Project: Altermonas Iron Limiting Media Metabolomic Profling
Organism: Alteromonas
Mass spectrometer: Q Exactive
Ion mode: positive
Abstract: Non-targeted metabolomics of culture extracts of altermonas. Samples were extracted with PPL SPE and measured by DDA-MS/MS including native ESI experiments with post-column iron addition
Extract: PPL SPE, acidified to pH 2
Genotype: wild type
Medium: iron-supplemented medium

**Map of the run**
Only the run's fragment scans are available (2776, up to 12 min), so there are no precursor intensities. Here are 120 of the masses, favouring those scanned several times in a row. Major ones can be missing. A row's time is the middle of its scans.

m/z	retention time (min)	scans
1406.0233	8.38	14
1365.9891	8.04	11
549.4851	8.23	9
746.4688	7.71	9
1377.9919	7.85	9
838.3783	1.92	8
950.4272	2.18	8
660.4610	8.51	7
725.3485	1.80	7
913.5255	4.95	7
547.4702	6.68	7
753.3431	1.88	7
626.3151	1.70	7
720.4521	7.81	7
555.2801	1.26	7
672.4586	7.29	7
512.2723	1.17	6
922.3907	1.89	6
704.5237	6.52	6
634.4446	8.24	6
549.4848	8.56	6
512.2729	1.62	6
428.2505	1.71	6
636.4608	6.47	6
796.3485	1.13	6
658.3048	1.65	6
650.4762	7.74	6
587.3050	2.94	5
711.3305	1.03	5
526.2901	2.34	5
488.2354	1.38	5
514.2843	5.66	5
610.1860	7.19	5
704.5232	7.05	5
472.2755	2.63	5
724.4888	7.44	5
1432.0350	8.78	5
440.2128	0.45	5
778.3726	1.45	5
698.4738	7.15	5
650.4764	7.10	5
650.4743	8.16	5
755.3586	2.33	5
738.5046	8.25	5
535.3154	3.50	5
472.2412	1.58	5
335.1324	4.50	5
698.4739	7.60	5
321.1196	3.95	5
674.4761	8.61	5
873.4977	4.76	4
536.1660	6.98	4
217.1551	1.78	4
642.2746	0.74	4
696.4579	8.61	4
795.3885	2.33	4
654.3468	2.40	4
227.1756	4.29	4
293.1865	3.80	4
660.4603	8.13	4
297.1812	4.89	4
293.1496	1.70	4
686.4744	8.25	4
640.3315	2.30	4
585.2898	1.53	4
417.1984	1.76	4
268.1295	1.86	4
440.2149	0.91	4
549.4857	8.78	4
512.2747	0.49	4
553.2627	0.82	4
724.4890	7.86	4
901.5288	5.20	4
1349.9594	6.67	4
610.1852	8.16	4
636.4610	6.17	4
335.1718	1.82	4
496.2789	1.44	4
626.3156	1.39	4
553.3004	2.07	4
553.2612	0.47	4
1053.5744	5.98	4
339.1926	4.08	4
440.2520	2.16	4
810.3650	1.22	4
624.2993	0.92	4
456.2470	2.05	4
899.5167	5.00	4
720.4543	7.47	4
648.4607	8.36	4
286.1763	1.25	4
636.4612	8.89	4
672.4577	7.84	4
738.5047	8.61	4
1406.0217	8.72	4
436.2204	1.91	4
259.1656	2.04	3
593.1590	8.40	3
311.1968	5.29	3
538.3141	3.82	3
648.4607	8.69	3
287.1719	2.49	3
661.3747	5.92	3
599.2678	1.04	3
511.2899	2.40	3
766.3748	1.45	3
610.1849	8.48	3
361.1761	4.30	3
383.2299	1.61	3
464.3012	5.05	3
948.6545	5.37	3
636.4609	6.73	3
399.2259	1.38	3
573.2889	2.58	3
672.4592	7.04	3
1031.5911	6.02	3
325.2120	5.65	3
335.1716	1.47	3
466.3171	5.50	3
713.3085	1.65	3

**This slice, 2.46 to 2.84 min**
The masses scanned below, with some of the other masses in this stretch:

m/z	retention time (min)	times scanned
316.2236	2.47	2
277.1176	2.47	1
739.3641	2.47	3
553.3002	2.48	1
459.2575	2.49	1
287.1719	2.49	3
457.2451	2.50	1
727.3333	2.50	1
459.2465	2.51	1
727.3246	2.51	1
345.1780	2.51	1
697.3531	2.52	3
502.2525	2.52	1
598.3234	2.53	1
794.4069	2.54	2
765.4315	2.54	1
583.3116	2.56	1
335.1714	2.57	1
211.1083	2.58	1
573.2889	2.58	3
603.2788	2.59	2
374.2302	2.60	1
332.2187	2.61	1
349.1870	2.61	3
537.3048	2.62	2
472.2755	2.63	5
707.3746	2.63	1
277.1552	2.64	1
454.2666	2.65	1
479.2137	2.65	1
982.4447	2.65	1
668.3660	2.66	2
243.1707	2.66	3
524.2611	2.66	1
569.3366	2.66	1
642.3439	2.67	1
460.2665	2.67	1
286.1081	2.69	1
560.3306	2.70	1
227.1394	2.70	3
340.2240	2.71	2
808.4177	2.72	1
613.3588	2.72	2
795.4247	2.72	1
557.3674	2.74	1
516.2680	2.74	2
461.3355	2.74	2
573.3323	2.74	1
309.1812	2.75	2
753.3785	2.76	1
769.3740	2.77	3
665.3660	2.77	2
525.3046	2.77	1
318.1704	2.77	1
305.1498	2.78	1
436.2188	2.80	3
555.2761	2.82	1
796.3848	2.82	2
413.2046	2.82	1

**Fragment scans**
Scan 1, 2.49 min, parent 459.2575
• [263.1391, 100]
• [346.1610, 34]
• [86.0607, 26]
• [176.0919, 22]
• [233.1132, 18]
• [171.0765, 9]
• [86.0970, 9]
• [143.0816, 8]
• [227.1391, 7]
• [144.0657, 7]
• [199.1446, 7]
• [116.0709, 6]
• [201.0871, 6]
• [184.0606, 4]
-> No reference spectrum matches. Formula: undetermined. Low-mass fragments fit 171.0765 C7H11N2O3+, 144.0657 C6H10NO3+, 143.0816 C6H11N2O2+, 116.0709 C5H10NO2+, 86.0970 C5H12N+, 86.0607 C4H8NO+.

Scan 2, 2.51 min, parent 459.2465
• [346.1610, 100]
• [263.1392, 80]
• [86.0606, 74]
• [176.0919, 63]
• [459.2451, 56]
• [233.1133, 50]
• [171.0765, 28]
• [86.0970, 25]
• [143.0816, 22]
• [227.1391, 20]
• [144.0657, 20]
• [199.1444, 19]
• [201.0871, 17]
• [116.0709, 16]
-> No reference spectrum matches. Formula candidates: C20H35N4O8+ 0.14. Low-mass fragments fit 171.0765 C7H11N2O3+, 144.0657 C6H10NO3+, 143.0816 C6H11N2O2+, 116.0709 C5H10NO2+, 86.0970 C5H12N+, 86.0606 C4H8NO+.

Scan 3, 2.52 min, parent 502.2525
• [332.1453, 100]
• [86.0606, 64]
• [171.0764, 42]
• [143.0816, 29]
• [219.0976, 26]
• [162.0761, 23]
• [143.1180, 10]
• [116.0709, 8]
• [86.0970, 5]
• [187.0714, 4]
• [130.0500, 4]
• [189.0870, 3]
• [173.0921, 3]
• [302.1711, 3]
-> Likely formula C21H35N5O9 ([M+H]+, ion C21H36N5O9+). (p = 0.99).
Fragment ions: 86.0606: C4H8NO+; 86.0970: C5H12N+; 116.0709: C5H10NO2+; 130.0500: C5H8NO3+; 143.0816: C6H11N2O2+; 143.1180: C7H15N2O+; 162.0761: C6H12NO4+; 171.0764: C7H11N2O3+; 187.0714: C7H11N2O4+; 219.0976: C8H15N2O5+; 332.1453: C13H22N3O7+

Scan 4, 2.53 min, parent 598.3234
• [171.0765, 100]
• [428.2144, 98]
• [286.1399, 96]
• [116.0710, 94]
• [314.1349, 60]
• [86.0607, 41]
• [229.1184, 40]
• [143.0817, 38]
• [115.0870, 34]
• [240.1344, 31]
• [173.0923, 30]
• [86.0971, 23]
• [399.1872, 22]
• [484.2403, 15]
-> Likely formula C26H43N7O9 ([M+H]+, ion C26H44N7O9+). This scan alone may not settle the call. (p = 0.71).
Fragment ions: 86.0607: C4H8NO+; 86.0971: C5H12N+; 115.0870: C5H11N2O+; 116.0710: C5H10NO2+; 143.0817: C6H11N2O2+; 171.0765: C7H11N2O3+; 173.0923: C7H13N2O3+; 229.1184: C10H17N2O4+; 240.1344: C11H18N3O3+; 286.1399: C12H20N3O5+; 314.1349: C13H20N3O6+; 399.1872: C17H27N4O7+; 428.2144: C18H30N5O7+; 484.2403: C21H34N5O8+

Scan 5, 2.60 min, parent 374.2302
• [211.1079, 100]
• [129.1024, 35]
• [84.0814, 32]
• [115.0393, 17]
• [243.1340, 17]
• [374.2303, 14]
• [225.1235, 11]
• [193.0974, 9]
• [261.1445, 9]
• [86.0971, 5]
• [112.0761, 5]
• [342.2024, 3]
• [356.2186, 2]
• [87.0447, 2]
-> Best ion formula, uncertain: C17H32N3O6+. (p = 0.59).
Fragment ions: 84.0814: C5H10N+; 86.0971: C5H12N+; 112.0761: C6H10NO+; 115.0393: C5H7O3+; 129.1024: C6H13N2O+; 193.0974: C10H13N2O2+; 211.1079: C10H15N2O3+; 225.1235: C11H17N2O3+; 243.1340: C11H19N2O4+; 261.1445: C11H21N2O5+; 374.2303: precursor

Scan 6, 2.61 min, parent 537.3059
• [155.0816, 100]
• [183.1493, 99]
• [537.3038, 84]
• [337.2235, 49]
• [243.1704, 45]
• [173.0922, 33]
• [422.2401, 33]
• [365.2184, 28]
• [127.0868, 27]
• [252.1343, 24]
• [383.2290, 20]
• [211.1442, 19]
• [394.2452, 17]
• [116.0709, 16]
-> [M+H]+ of C25H40N6O7; a weak lead is CCC(C)C(NC(=O)C1CCCN1C(=O)CNC(=O)C1CCCN1)C(=O)NCC(=O)N1CCCC1C(=O)O or something close to it. (p = 0.52). Class: Polypeptides.
Ranked candidates for C25H40N6O7 [M+H]+: CCC(C)C(NC(=O)C1CCCN1C(=O)CNC(=O)C1CCCN1)C(=O)NCC(=O)N1CCCC1C(=O)O: 0.29; CC(C)CC(NC(=O)C1CCCN1C(=O)CNC(=O)C1CCCN1)C(=O)NCC(=O)N1CCCC1C(=O)O (in silico): 0.07; other: 0.64
Fragment ions: 116.0709: C5H10NO2+; 127.0868: C6H11N2O+; 155.0816: C7H11N2O2+; 173.0922: C7H13N2O3+; 183.1493: C10H19N2O+; 211.1442: C11H19N2O2+; 243.1704: C12H23N2O3+; 252.1343: C12H18N3O3+; 365.2184: C18H29N4O4+; 383.2290: C18H31N4O5+; 394.2452: C19H32N5O4+; 422.2401: C20H32N5O5+; 537.3038: precursor

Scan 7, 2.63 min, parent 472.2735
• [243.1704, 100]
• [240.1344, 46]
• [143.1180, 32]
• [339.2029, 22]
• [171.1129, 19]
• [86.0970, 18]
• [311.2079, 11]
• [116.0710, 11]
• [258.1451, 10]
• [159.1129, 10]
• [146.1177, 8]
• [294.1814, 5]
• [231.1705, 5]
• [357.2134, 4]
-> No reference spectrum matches. Formula: undetermined. Low-mass fragments fit 171.1129 C8H15N2O2+, 159.1129 C7H15N2O2+, 146.1177 C7H16NO2+, 143.1180 C7H15N2O+, 116.0710 C5H10NO2+, 86.0970 C5H12N+.

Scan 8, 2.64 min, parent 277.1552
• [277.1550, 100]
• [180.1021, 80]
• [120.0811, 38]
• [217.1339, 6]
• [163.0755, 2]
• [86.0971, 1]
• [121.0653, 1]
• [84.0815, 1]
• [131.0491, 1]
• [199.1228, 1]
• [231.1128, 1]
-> [M+H]+ of C15H20N2O3; a weak lead is COC(=O)C(Cc1ccccc1)NC(=O)C1CCCN1 or something close to it. (p = 0.68).
Fragment ions: 120.0811: C8H10N+; 180.1021: C10H14NO2+ (C5H7NO lost); 217.1339: C13H17N2O+ (C2H4O2 lost); 277.1550: precursor

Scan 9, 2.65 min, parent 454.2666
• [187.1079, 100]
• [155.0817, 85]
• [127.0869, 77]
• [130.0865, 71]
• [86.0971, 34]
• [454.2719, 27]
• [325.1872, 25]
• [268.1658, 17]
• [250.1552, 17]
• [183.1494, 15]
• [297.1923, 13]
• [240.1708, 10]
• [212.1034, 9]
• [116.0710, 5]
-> Likely formula C21H35N5O6 ([M+H]+, ion C21H36N5O6+). (p = 0.98). Class: Polypeptides.
Fragment ions: 86.0971: C5H12N+; 116.0710: C5H10NO2+; 127.0869: C6H11N2O+; 130.0865: C6H12NO2+; 155.0817: C7H11N2O2+; 183.1494: C10H19N2O+; 187.1079: C8H15N2O3+; 212.1034: C9H14N3O3+; 240.1708: C12H22N3O2+; 250.1552: C13H20N3O2+; 268.1658: C13H22N3O3+; 297.1923: C14H25N4O3+; 325.1872: C15H25N4O4+; 454.2719: precursor

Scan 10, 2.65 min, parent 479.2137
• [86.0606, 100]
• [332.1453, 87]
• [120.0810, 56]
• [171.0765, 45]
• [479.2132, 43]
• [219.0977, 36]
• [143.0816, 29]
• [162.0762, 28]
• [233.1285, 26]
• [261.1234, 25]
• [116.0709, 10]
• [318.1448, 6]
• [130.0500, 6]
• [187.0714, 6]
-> Likely formula C22H30N4O8 ([M+H]+, ion C22H31N4O8+). (p = 0.99). Class: Carboxylic acids and derivatives.
Fragment ions: 86.0606: C4H8NO+; 116.0709: C5H10NO2+; 120.0810: C8H10N+; 130.0500: C5H8NO3+; 143.0816: C6H11N2O2+; 162.0762: C6H12NO4+; 171.0765: C7H11N2O3+; 187.0714: C7H11N2O4+; 219.0977: C8H15N2O5+; 233.1285: C13H17N2O2+; 261.1234: C14H17N2O3+; 318.1448: C16H20N3O4+; 332.1453: C13H22N3O7+; 479.2132: precursor

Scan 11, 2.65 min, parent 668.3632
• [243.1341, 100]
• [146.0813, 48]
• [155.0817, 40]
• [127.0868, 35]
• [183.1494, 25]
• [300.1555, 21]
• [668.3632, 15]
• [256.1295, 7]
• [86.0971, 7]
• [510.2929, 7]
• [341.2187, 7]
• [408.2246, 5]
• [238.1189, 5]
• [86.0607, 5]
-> Best ion formula, uncertain: C30H50N7O10+. This ion alone may not settle the call. (p = 0.56).
Fragment ions: 86.0607: C4H8NO+; 86.0971: C5H12N+; 127.0868: C6H11N2O+; 146.0813: C6H12NO3+; 155.0817: C7H11N2O2+; 183.1494: C10H19N2O+; 238.1189: C11H16N3O3+; 243.1341: C11H19N2O4+; 256.1295: C11H18N3O4+; 300.1555: C13H22N3O5+; 510.2929: C24H40N5O7+; 668.3632: precursor

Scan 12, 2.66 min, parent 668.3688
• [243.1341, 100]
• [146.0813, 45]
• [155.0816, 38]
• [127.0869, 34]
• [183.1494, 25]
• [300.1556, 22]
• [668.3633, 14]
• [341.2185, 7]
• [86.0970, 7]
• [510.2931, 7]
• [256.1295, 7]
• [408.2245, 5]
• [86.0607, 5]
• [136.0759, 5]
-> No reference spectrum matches. Formula: undetermined. Low-mass fragments fit 155.0816 C7H11N2O2+, 146.0813 C6H12NO3+, 127.0869 C6H11N2O+, 86.0970 C5H12N+.

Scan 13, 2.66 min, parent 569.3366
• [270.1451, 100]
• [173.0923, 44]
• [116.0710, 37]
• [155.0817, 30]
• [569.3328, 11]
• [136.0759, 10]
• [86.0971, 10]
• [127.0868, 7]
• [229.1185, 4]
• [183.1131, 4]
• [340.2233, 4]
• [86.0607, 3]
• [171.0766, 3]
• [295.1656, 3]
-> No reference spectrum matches. Formula: undetermined. Low-mass fragments fit 173.0923 C7H13N2O3+, 155.0817 C7H11N2O2+, 136.0759 C8H10NO+, 127.0868 C6H11N2O+, 116.0710 C5H10NO2+, 86.0971 C5H12N+.

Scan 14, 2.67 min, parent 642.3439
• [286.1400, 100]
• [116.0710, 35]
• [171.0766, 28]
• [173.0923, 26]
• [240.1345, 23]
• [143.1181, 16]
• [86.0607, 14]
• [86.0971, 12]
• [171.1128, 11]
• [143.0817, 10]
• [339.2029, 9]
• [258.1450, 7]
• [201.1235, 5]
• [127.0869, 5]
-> Composition C28H48N7O10+; not identified further. (p = 0.93).
Fragment ions: 86.0607: C4H8NO+; 86.0971: C5H12N+; 116.0710: C5H10NO2+; 127.0869: C6H11N2O+; 143.0817: C6H11N2O2+; 143.1181: C7H15N2O+; 171.0766: C7H11N2O3+; 171.1128: C8H15N2O2+; 173.0923: C7H13N2O3+; 201.1235: C9H17N2O3+; 240.1345: C11H18N3O3+; 258.1450: C11H20N3O4+; 286.1400: C12H20N3O5+

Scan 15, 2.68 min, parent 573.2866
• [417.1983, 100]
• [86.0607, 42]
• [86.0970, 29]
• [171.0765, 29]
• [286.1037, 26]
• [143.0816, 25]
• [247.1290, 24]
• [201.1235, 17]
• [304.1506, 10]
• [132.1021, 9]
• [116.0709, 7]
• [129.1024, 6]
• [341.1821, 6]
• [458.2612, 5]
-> Likely formula C24H40N6O10 ([M+H]+, ion C24H41N6O10+). (p = 0.97).
Fragment ions: 86.0607: C4H8NO+; 86.0970: C5H12N+; 116.0709: C5H10NO2+; 129.1024: C6H13N2O+; 132.1021: C6H14NO2+; 143.0816: C6H11N2O2+; 171.0765: C7H11N2O3+; 201.1235: C9H17N2O3+; 247.1290: C10H19N2O5+; 286.1037: C11H16N3O6+; 304.1506: C12H22N3O6+; 417.1983: C17H29N4O8+; 458.2612: C20H36N5O7+

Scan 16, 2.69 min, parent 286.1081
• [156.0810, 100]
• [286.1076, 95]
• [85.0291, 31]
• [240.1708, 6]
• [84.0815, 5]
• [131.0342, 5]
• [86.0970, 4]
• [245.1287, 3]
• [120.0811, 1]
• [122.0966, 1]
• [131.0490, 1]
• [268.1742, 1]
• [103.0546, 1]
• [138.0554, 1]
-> Composition C16H16NO4+; not identified further. (p = 0.93).
Fragment ions: 84.0815: C5H10N+; 85.0291: C4H5O2+; 131.0342: C5H7O4+; 156.0810: C11H10N+; 286.1076: precursor

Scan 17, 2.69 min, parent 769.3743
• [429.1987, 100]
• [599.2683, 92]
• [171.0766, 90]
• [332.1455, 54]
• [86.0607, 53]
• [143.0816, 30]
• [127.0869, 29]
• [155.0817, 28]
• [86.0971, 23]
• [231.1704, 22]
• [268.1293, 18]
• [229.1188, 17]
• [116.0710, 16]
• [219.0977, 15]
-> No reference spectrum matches. Formula: undetermined. Low-mass fragments fit 171.0766 C7H11N2O3+, 155.0817 C7H11N2O2+, 143.0816 C6H11N2O2+, 127.0869 C6H11N2O+, 116.0710 C5H10NO2+, 86.0971 C5H12N+, 86.0607 C4H8NO+.

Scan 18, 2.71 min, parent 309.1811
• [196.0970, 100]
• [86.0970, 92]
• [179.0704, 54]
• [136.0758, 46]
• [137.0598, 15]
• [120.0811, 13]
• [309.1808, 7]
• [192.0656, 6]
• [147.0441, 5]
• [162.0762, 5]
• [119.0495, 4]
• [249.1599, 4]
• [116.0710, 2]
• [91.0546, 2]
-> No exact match. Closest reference: Ile-Tyr, CCC(C)C(N)C(=O)NC(Cc1ccc(O)cc1)C(=O)O ([M+H]+ 295.1652), shifted by +14.0157 (+CH2). That gives C16H24N2O4 ([M+H]+). Suggests one more CH2 (methylated form or homolog). The link is tentative.
Fragment ions: 86.0970: C5H12N+; 91.0546: C7H7+; 119.0495: C8H7O+; 120.0811: C8H10N+; 136.0758: C8H10NO+; 137.0598: C8H9O2+; 147.0441: C9H7O2+; 179.0704: C10H11O3+; 196.0970: C10H14NO3+; 249.1599: C14H21N2O2+ (C2H4O2 lost); 309.1808: precursor

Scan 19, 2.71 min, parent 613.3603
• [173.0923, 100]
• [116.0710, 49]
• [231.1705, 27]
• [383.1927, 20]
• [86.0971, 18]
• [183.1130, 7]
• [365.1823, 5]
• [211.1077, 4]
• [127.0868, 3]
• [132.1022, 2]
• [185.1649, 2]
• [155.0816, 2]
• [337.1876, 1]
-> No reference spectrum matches. Formula candidates: C33H49N4O7+ 0.12. Low-mass fragments fit 173.0923 C7H13N2O3+, 116.0710 C5H10NO2+, 86.0971 C5H12N+.

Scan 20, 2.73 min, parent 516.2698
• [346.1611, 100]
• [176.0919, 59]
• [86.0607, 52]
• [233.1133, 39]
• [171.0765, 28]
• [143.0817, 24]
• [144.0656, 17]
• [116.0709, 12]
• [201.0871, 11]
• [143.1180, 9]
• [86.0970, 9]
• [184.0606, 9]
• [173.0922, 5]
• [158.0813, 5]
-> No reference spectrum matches. Formula: undetermined. Low-mass fragments fit 171.0765 C7H11N2O3+, 144.0656 C6H10NO3+, 143.1180 C7H15N2O+, 143.0817 C6H11N2O2+, 116.0709 C5H10NO2+, 86.0970 C5H12N+, 86.0607 C4H8NO+.

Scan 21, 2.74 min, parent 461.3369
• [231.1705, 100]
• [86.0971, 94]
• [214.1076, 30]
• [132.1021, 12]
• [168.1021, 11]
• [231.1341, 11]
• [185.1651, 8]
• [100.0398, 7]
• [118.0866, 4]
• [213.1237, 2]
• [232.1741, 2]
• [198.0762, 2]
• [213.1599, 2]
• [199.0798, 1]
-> Composition C22H45N4O6+; not identified further. (p = 1.00). Class: Carboxylic acids and derivatives.
Fragment ions: 86.0971: C5H12N+; 100.0398: C4H6NO2+; 132.1021: C6H14NO2+; 168.1021: C9H14NO2+; 185.1651: C10H21N2O+; 214.1076: C10H16NO4+; 231.1341: C10H19N2O4+; 231.1705: C11H23N2O3+

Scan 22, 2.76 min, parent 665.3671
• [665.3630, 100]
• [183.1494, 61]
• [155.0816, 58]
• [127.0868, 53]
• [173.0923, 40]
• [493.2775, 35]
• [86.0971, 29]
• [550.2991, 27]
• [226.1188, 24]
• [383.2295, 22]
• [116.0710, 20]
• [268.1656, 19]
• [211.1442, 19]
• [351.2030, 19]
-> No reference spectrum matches. Formula: undetermined. Low-mass fragments fit 173.0923 C7H13N2O3+, 155.0816 C7H11N2O2+, 127.0868 C6H11N2O+, 116.0710 C5H10NO2+, 86.0971 C5H12N+.

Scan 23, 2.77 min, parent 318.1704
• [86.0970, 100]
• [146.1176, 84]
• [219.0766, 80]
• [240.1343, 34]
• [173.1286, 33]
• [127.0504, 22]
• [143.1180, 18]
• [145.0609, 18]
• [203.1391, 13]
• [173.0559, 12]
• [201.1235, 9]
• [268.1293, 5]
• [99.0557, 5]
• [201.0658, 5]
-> Best ion formula, uncertain: C18H24NO4+.

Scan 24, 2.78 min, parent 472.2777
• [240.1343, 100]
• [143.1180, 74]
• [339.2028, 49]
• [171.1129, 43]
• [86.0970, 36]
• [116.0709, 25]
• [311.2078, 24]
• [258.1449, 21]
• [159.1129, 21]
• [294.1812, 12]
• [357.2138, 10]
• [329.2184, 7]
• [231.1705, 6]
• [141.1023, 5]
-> Likely formula C21H37N5O7 ([M+H]+, ion C21H38N5O7+). (p = 0.99).
Fragment ions: 86.0970: C5H12N+; 116.0709: C5H10NO2+; 141.1023: C7H13N2O+; 143.1180: C7H15N2O+; 159.1129: C7H15N2O2+; 171.1129: C8H15N2O2+; 231.1705: C11H23N2O3+; 240.1343: C11H18N3O3+; 258.1449: C11H20N3O4+; 294.1812: C15H24N3O3+; 329.2184: C15H29N4O4+; 339.2028: C16H27N4O4+; 357.2138: C16H29N4O5+

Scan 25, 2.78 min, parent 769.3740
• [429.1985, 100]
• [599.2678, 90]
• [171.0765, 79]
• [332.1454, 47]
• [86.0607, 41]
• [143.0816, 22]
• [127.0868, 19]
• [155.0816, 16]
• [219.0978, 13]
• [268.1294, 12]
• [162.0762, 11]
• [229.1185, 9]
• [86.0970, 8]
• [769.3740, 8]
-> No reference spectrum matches. Formula: undetermined. Low-mass fragments fit 171.0765 C7H11N2O3+, 155.0816 C7H11N2O2+, 143.0816 C6H11N2O2+, 127.0868 C6H11N2O+, 86.0970 C5H12N+, 86.0607 C4H8NO+.

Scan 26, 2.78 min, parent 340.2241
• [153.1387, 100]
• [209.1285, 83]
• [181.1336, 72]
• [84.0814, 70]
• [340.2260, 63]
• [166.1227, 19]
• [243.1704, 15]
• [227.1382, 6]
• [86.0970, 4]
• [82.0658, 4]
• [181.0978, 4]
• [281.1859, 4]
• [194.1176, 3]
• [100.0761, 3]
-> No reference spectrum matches. Formula candidates: C17H30N3O4+ 0.87. If right, neutral C17H29N3O4, [M+H]+. Assuming C17H30N3O4+: assigned product ions: 243.1704 C12H23N2O3+, 209.1285 C11H17N2O2+, 181.1336 C10H17N2O+, 166.1227 C10H16NO+, 153.1387 C9H17N2+, 86.0970 C5H12N+, 84.0814 C5H10N+, 82.0658 C5H8N+.

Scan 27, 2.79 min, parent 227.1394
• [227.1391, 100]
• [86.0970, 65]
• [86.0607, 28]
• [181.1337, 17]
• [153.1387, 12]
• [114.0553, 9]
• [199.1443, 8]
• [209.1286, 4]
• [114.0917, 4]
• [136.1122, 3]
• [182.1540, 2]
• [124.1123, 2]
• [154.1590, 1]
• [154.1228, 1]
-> Likely formula C11H18N2O3 ([M+H]+, ion C11H19N2O3+). (p = 0.98). Class: Carboxylic acids and derivatives.
Ranked candidates for C11H18N2O3 [M+H]+: CC(C)CC1NC(=O)C2C(O)CCN2C1=O: 0.27; cyclo(L-Leu-L-4-Hyp), CC(C)CC1NC(=O)C2CC(O)CN2C1=O: 0.12; cyclo(2-Hydroxy-Pro-Leu), CC(C)CC1NC(=O)C2(O)CCCN2C1=O: 0.09; CCC(C)C1NC(=O)C2C(O)CCN2C1=O: 0.06; CC(C)CC1N=C(O)C2CCC(O)N2C1=O: 0.06; other: 0.40
Fragment ions: 86.0607: C4H8NO+; 86.0970: C5H12N+; 114.0553: C5H8NO2+; 114.0917: C6H12NO+; 136.1122: C9H14N+ (C2H5NO3 lost); 153.1387: C9H17N2+ (C2H2O3 lost); 181.1337: C10H17N2O+ (CH2O2 lost); 199.1443: C10H19N2O2+ (CO lost); 209.1286: C11H17N2O2+ (H2O lost); 227.1391: precursor

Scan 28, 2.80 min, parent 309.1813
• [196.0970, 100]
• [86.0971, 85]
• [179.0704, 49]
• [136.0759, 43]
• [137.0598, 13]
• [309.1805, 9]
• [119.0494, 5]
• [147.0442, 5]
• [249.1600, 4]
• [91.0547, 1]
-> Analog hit: Ile-Tyr | CCC(C)C(N)C(=O)NC(Cc1ccc(O)cc1)C(=O)O | [M+H]+ | delta +14.0157 | +CH2. Ion C16H25N2O4+, neutral C16H24N2O4. Reads as one more CH2 (methylated form or homolog). The link is tentative.
Fragment ions: 86.0971: C5H12N+; 91.0547: C7H7+; 119.0494: C8H7O+; 136.0759: C8H10NO+; 137.0598: C8H9O2+; 147.0442: C9H7O2+; 179.0704: C10H11O3+; 196.0970: C10H14NO3+; 249.1600: C14H21N2O2+ (C2H4O2 lost); 309.1805: precursor

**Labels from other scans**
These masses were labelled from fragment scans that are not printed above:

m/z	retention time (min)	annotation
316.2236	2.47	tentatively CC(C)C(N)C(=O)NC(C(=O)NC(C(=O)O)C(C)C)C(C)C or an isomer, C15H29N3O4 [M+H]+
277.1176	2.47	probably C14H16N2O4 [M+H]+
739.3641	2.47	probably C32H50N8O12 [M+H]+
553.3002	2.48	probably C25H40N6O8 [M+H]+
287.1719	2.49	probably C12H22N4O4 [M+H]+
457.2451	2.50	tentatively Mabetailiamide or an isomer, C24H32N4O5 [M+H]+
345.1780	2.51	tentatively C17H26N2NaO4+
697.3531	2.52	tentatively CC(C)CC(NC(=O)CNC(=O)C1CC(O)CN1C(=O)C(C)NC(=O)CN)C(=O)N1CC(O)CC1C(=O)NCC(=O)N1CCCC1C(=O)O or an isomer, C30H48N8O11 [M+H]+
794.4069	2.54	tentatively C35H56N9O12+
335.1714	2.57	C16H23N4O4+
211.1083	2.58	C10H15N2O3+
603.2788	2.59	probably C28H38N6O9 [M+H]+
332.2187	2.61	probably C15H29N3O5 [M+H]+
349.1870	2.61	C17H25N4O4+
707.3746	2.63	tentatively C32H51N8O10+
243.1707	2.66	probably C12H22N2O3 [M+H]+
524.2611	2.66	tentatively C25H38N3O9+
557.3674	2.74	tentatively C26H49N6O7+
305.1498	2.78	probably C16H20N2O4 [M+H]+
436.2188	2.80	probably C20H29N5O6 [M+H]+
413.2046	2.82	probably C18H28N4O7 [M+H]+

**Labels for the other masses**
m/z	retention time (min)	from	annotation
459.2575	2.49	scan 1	unknown
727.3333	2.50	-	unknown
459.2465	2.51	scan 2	unknown
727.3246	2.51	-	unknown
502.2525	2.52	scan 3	probably C21H35N5O9 [M+H]+
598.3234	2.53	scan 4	probably C26H43N7O9 [M+H]+
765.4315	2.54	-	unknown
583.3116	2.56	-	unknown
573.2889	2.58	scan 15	probably C24H40N6O10 [M+H]+
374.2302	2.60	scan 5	tentatively C17H32N3O6+
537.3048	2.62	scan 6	tentatively CCC(C)C(NC(=O)C1CCCN1C(=O)CNC(=O)C1CCCN1)C(=O)NCC(=O)N1CCCC1C(=O)O or an isomer, C25H40N6O7 [M+H]+
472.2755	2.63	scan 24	probably C21H37N5O7 [M+H]+
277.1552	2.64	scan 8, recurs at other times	tentatively COC(=O)C(Cc1ccccc1)NC(=O)C1CCCN1 or an isomer, C15H20N2O3 [M+H]+ (perhaps background, or a peak's tail)
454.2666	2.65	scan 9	probably C21H35N5O6 [M+H]+
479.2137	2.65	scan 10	probably C22H30N4O8 [M+H]+
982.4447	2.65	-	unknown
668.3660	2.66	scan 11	tentatively C30H50N7O10+
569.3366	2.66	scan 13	unknown
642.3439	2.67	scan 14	C28H48N7O10+
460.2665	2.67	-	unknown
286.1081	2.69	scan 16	C16H16NO4+
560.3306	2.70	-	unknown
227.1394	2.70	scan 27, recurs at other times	probably C11H18N2O3 [M+H]+ (perhaps background, or a peak's tail)
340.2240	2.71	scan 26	unknown
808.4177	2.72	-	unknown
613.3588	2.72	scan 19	unknown
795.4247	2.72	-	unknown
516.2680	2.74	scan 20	unknown
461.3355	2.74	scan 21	C22H45N4O6+
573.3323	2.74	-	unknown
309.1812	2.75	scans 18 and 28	probably C16H24N2O4 [M+H]+
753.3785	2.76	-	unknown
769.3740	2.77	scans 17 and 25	unknown
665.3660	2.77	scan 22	unknown
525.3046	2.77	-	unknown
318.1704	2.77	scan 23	tentatively C18H24NO4+
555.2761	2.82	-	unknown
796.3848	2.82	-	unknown